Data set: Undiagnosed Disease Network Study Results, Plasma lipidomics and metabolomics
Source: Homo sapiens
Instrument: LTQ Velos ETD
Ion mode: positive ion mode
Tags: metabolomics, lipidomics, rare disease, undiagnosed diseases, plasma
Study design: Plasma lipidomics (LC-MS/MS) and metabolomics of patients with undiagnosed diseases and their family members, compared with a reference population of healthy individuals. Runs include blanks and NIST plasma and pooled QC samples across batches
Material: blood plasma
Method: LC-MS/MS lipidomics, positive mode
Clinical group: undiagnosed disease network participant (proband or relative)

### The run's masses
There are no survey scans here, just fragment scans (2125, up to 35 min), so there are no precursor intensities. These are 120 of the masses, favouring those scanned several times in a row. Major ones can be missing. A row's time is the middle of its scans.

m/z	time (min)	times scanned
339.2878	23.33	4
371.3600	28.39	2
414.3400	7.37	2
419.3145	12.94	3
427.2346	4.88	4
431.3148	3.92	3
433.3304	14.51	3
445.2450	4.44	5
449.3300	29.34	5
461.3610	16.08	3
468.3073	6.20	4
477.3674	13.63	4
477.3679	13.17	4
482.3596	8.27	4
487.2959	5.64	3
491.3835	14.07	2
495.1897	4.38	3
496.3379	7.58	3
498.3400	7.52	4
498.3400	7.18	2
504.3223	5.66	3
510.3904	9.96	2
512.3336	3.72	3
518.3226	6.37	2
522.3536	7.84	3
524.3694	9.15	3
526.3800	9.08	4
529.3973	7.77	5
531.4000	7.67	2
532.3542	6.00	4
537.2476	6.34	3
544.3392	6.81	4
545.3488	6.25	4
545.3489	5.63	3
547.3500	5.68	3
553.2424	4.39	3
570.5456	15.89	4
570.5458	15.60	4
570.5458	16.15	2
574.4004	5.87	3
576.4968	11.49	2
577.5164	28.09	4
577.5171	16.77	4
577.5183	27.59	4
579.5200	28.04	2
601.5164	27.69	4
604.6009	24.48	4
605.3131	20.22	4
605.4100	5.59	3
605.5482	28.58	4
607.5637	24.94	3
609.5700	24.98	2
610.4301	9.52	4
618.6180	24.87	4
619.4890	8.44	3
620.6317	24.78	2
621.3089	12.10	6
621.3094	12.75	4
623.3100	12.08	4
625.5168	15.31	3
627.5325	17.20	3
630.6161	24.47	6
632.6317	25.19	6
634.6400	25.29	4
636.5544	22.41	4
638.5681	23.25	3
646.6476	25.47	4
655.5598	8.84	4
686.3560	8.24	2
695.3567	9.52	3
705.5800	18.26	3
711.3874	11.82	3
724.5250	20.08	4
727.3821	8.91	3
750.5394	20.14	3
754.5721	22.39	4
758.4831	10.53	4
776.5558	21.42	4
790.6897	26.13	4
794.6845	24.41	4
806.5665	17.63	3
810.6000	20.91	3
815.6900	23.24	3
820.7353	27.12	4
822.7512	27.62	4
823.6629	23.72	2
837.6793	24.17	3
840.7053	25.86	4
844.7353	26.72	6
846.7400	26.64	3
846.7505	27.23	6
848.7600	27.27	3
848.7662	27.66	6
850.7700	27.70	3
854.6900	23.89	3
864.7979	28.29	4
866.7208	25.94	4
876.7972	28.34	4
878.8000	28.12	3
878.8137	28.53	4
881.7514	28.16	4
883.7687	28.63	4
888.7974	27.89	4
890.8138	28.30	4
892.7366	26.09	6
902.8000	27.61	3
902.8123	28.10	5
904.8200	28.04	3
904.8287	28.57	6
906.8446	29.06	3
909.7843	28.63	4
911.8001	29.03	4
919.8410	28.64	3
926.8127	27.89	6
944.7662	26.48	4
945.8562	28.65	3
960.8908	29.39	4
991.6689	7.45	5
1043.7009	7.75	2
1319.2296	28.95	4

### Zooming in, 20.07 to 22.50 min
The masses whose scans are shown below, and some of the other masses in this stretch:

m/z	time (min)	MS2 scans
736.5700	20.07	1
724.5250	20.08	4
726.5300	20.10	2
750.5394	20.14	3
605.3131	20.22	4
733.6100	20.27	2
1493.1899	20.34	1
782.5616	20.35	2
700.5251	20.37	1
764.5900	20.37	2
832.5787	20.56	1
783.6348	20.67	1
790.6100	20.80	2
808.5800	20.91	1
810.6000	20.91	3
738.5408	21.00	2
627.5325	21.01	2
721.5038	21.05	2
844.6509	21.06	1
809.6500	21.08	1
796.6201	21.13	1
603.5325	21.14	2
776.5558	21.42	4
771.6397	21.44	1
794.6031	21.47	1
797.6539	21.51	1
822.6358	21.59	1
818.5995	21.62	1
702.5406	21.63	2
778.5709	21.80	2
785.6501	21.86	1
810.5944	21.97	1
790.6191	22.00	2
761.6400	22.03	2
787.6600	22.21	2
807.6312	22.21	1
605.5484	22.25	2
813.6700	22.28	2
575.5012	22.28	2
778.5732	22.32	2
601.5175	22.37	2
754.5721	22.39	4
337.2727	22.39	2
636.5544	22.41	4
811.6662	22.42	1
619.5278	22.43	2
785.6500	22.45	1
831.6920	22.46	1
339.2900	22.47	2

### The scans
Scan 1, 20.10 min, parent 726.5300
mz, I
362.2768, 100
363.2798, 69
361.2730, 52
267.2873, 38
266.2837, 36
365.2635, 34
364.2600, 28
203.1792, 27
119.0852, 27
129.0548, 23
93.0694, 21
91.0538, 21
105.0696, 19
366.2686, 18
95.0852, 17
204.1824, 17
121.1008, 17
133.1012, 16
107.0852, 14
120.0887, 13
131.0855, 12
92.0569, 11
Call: Low-mass fragments fit 133.1012 C10H13+, 131.0855 C10H11+, 129.0548 C6H9O3+, 121.1008 C9H13+, 119.0852 C9H11+, 107.0852 C8H11+, 105.0696 C8H9+, 95.0852 C7H11+, 93.0694 C7H9+, 91.0538 C7H7+.

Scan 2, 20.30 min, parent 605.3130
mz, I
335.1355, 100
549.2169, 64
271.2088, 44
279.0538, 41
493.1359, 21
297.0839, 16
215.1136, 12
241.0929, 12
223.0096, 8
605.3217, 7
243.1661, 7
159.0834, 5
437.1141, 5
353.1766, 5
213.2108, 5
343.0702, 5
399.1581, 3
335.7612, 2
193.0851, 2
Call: The ion is C33H51O6P2+. A better scan would help confirm this.

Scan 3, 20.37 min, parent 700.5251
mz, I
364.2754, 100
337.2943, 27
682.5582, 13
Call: The ion is C39H75NO7P+. Likely class: Glycerophospholipids. A better scan would help confirm this.

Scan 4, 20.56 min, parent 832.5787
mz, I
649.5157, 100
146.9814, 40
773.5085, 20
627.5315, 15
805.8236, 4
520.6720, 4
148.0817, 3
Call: A weak lead: PC 38:4, C46H84NO8P, [M+Na]+.
Assigned peaks:
- 146.9814 C2H5NaO4P+
- 773.5085 C43H75NaO8P+ (C3H9N lost)

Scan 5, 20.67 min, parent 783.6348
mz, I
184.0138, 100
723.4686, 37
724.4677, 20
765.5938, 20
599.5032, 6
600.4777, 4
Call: Tentative composition C45H88N2O6P+. A better scan would help confirm this.

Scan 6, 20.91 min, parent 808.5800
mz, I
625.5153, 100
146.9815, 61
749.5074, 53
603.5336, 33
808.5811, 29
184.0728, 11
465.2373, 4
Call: Tentative composition C44H84NNaO8P+. Likely class: Glycerophospholipids.
Assigned peaks:
- 146.9815 C2H5NaO4P+
- 465.2373 C23H39NaO6P+
- 603.5336 C39H71O4+
- 749.5074 C41H75NaO8P+ (C3H9N lost)
- 808.5811 precursor

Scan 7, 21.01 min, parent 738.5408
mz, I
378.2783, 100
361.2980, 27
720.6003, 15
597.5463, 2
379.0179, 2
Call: Tentative composition C42H77NO7P+. Likely class: Glycerophospholipids.
Assigned peaks:
- 361.2980 C23H39NO2+•
- 378.2783 C26H36NO+

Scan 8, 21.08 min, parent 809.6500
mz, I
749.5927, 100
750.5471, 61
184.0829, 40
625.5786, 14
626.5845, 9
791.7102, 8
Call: A weak lead: SM 42:4;O2, C47H89N2O6P, [M+H]+. A better scan would help confirm this.
Assigned peaks:
- 184.0829 C8H12N2O3+•
- 626.5845 C42H76NO2+
- 749.5927 C44H82N2O5P+ (C3H8O lost)

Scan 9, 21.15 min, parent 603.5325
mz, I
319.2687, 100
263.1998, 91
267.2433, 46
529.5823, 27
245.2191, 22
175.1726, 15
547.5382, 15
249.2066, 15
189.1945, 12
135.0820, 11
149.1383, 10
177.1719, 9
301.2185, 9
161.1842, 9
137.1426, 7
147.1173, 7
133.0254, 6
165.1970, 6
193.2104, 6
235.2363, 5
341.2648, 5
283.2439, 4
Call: Tentative composition C39H71O4+.

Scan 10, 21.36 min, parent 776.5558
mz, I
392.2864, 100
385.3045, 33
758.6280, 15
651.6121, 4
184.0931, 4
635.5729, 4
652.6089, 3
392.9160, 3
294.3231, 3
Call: Tentative composition C45H79NO7P+. A better scan would help confirm this.

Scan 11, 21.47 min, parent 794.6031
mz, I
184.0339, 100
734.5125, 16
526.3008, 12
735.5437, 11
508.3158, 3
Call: Tentative composition C46H85NO7P+. Some main peaks are unassigned, so the spectrum may be mixed.

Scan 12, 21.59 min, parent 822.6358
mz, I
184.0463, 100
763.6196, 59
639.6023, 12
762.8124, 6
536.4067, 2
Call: Tentative composition C48H89NO7P+. A better scan would help confirm this.

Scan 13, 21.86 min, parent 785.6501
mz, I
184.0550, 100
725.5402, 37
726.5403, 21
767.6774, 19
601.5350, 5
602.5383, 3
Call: Tentative composition C45H90N2O6P+. Some main peaks are unassigned, so the spectrum may be mixed.

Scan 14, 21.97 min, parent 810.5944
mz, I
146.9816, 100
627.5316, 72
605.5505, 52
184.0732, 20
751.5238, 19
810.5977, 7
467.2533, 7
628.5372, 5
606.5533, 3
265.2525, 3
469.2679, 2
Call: The ion is C44H86NNaO8P+. A better scan would help confirm this.
Assigned peaks:
- 146.9816 C2H5NaO4P+
- 467.2533 C23H41NaO6P+
- 605.5505 C39H73O4+
- 751.5238 C41H77NaO8P+ (C3H9N lost)
- 810.5977 precursor

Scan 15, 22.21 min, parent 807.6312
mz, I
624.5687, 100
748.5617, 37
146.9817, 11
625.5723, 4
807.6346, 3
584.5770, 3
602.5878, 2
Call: A weak lead: SM 40:2;O2, C45H89N2O6P, [M+Na]+.
Assigned peaks:
- 146.9817 C2H5NaO4P+
- 748.5617 C42H80NNaO6P+ (C3H9N lost)
- 807.6346 precursor

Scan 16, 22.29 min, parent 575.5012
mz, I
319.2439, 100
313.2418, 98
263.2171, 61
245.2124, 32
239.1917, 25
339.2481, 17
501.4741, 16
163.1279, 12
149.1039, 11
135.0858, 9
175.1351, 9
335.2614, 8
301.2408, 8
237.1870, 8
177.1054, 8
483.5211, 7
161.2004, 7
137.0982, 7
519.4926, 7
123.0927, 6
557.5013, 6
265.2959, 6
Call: The ion is C37H67O4+. A better scan would help confirm this. Some main peaks are unassigned, so the spectrum may be mixed.

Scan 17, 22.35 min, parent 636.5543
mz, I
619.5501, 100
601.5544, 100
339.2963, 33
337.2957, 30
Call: Tentative composition C39H74NO5+. A better scan would help confirm this. Some main peaks are unassigned, so the spectrum may be mixed.

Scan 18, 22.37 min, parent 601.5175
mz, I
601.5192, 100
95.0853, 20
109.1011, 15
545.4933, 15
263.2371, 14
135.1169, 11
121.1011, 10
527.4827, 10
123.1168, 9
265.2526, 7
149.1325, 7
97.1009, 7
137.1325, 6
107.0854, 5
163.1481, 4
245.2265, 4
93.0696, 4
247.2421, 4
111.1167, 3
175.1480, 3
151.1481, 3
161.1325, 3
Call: Tentative composition C39H69O4+.
Assigned peaks:
- 93.0696 C7H9+
- 95.0853 C7H11+
- 97.1009 C7H13+
- 107.0854 C8H11+
- 109.1011 C8H13+
- 111.1167 C8H15+
- 121.1011 C9H13+
- 123.1168 C9H15+
- 135.1169 C10H15+
- 137.1325 C10H17+
- 149.1325 C11H17+
- 151.1481 C11H19+
- 161.1325 C12H17+
- 163.1481 C12H19+
- 175.1480 C13H19+
- 245.2265 C18H29+
- 247.2421 C18H31+
- 263.2371 C18H31O+
- 265.2526 C18H33O+
- 527.4827 C36H63O2+ (C3H6O2 lost)
- 545.4933 C36H65O3+ (C3H4O lost)
- 601.5192 precursor

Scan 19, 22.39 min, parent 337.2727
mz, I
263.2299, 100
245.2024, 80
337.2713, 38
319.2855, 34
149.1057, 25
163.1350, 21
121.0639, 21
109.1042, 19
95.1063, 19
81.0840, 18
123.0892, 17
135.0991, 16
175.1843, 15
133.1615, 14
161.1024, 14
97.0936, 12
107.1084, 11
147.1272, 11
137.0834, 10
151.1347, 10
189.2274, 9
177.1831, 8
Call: Tentative composition C21H37O3+. Some main peaks are unassigned, so the spectrum may be mixed.

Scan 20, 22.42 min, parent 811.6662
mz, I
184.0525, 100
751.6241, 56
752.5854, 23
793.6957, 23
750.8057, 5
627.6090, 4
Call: Probably SM 42:3;O2, C47H91N2O6P, as [M+H]+. A better scan would help confirm this.
Assigned peaks:
- 751.6241 C45H86NO5P+•

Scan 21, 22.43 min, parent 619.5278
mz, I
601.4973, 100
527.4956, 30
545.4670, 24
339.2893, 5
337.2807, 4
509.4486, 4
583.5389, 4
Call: Tentative composition C39H71O5+. This ion alone may not settle the call. Some main peaks are unassigned, so the spectrum may be mixed.

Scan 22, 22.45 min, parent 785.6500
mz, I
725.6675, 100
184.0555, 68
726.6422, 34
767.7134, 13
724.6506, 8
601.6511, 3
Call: Tentative composition C45H90N2O6P+. A better scan would help confirm this.

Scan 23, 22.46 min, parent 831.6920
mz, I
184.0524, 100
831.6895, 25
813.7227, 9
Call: Ion C47H96N2O7P+, likely [M+H]+ of C47H95N2O7P; structure open. A better scan would help confirm this.

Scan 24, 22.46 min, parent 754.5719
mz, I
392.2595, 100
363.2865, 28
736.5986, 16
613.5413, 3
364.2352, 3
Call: Tentative composition C43H81NO7P+.

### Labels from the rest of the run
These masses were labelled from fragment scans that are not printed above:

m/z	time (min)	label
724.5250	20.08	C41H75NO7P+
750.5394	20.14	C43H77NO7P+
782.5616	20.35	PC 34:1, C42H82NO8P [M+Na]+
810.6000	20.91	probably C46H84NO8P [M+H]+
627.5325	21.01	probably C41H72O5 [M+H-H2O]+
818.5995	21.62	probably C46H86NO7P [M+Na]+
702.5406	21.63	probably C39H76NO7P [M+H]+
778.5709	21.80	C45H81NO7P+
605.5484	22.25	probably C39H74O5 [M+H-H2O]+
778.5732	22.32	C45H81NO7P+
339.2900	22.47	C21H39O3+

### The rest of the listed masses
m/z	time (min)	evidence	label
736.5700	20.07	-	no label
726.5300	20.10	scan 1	no label
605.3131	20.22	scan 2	probably C33H51O6P2+
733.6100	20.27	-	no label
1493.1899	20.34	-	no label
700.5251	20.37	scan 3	probably C39H75NO7P+
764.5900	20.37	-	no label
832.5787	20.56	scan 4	tentatively PC 38:4, C46H84NO8P [M+Na]+
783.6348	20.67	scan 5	tentatively C45H88N2O6P+
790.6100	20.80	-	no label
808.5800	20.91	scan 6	tentatively C44H84NNaO8P+
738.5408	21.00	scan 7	tentatively C42H77NO7P+
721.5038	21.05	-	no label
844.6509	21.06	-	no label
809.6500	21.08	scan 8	tentatively SM 42:4;O2, C47H89N2O6P [M+H]+
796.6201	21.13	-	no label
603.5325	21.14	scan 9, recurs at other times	tentatively C39H71O4+ (perhaps background, or a peak's tail)
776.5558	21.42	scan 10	tentatively C45H79NO7P+
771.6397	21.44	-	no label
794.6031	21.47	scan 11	tentatively C46H85NO7P+ (the spectrum may be mixed)
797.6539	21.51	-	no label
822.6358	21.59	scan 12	tentatively C48H89NO7P+
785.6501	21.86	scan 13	tentatively C45H90N2O6P+ (the spectrum may be mixed)
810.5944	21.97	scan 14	probably C44H86NNaO8P+
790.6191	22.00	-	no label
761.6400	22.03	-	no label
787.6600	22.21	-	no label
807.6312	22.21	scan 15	tentatively SM 40:2;O2, C45H89N2O6P [M+Na]+
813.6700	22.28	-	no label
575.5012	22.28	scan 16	probably C37H67O4+ (the spectrum may be mixed)
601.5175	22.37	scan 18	tentatively C39H69O4+
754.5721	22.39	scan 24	tentatively C43H81NO7P+
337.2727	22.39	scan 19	tentatively C21H37O3+ (the spectrum may be mixed)
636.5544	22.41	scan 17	tentatively C39H74NO5+ (the spectrum may be mixed)
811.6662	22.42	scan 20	likely SM 42:3;O2, C47H91N2O6P [M+H]+
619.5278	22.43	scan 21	tentatively C39H71O5+ (the spectrum may be mixed)
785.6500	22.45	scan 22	tentatively C45H90N2O6P+
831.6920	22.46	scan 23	probably C47H95N2O7P [M+H]+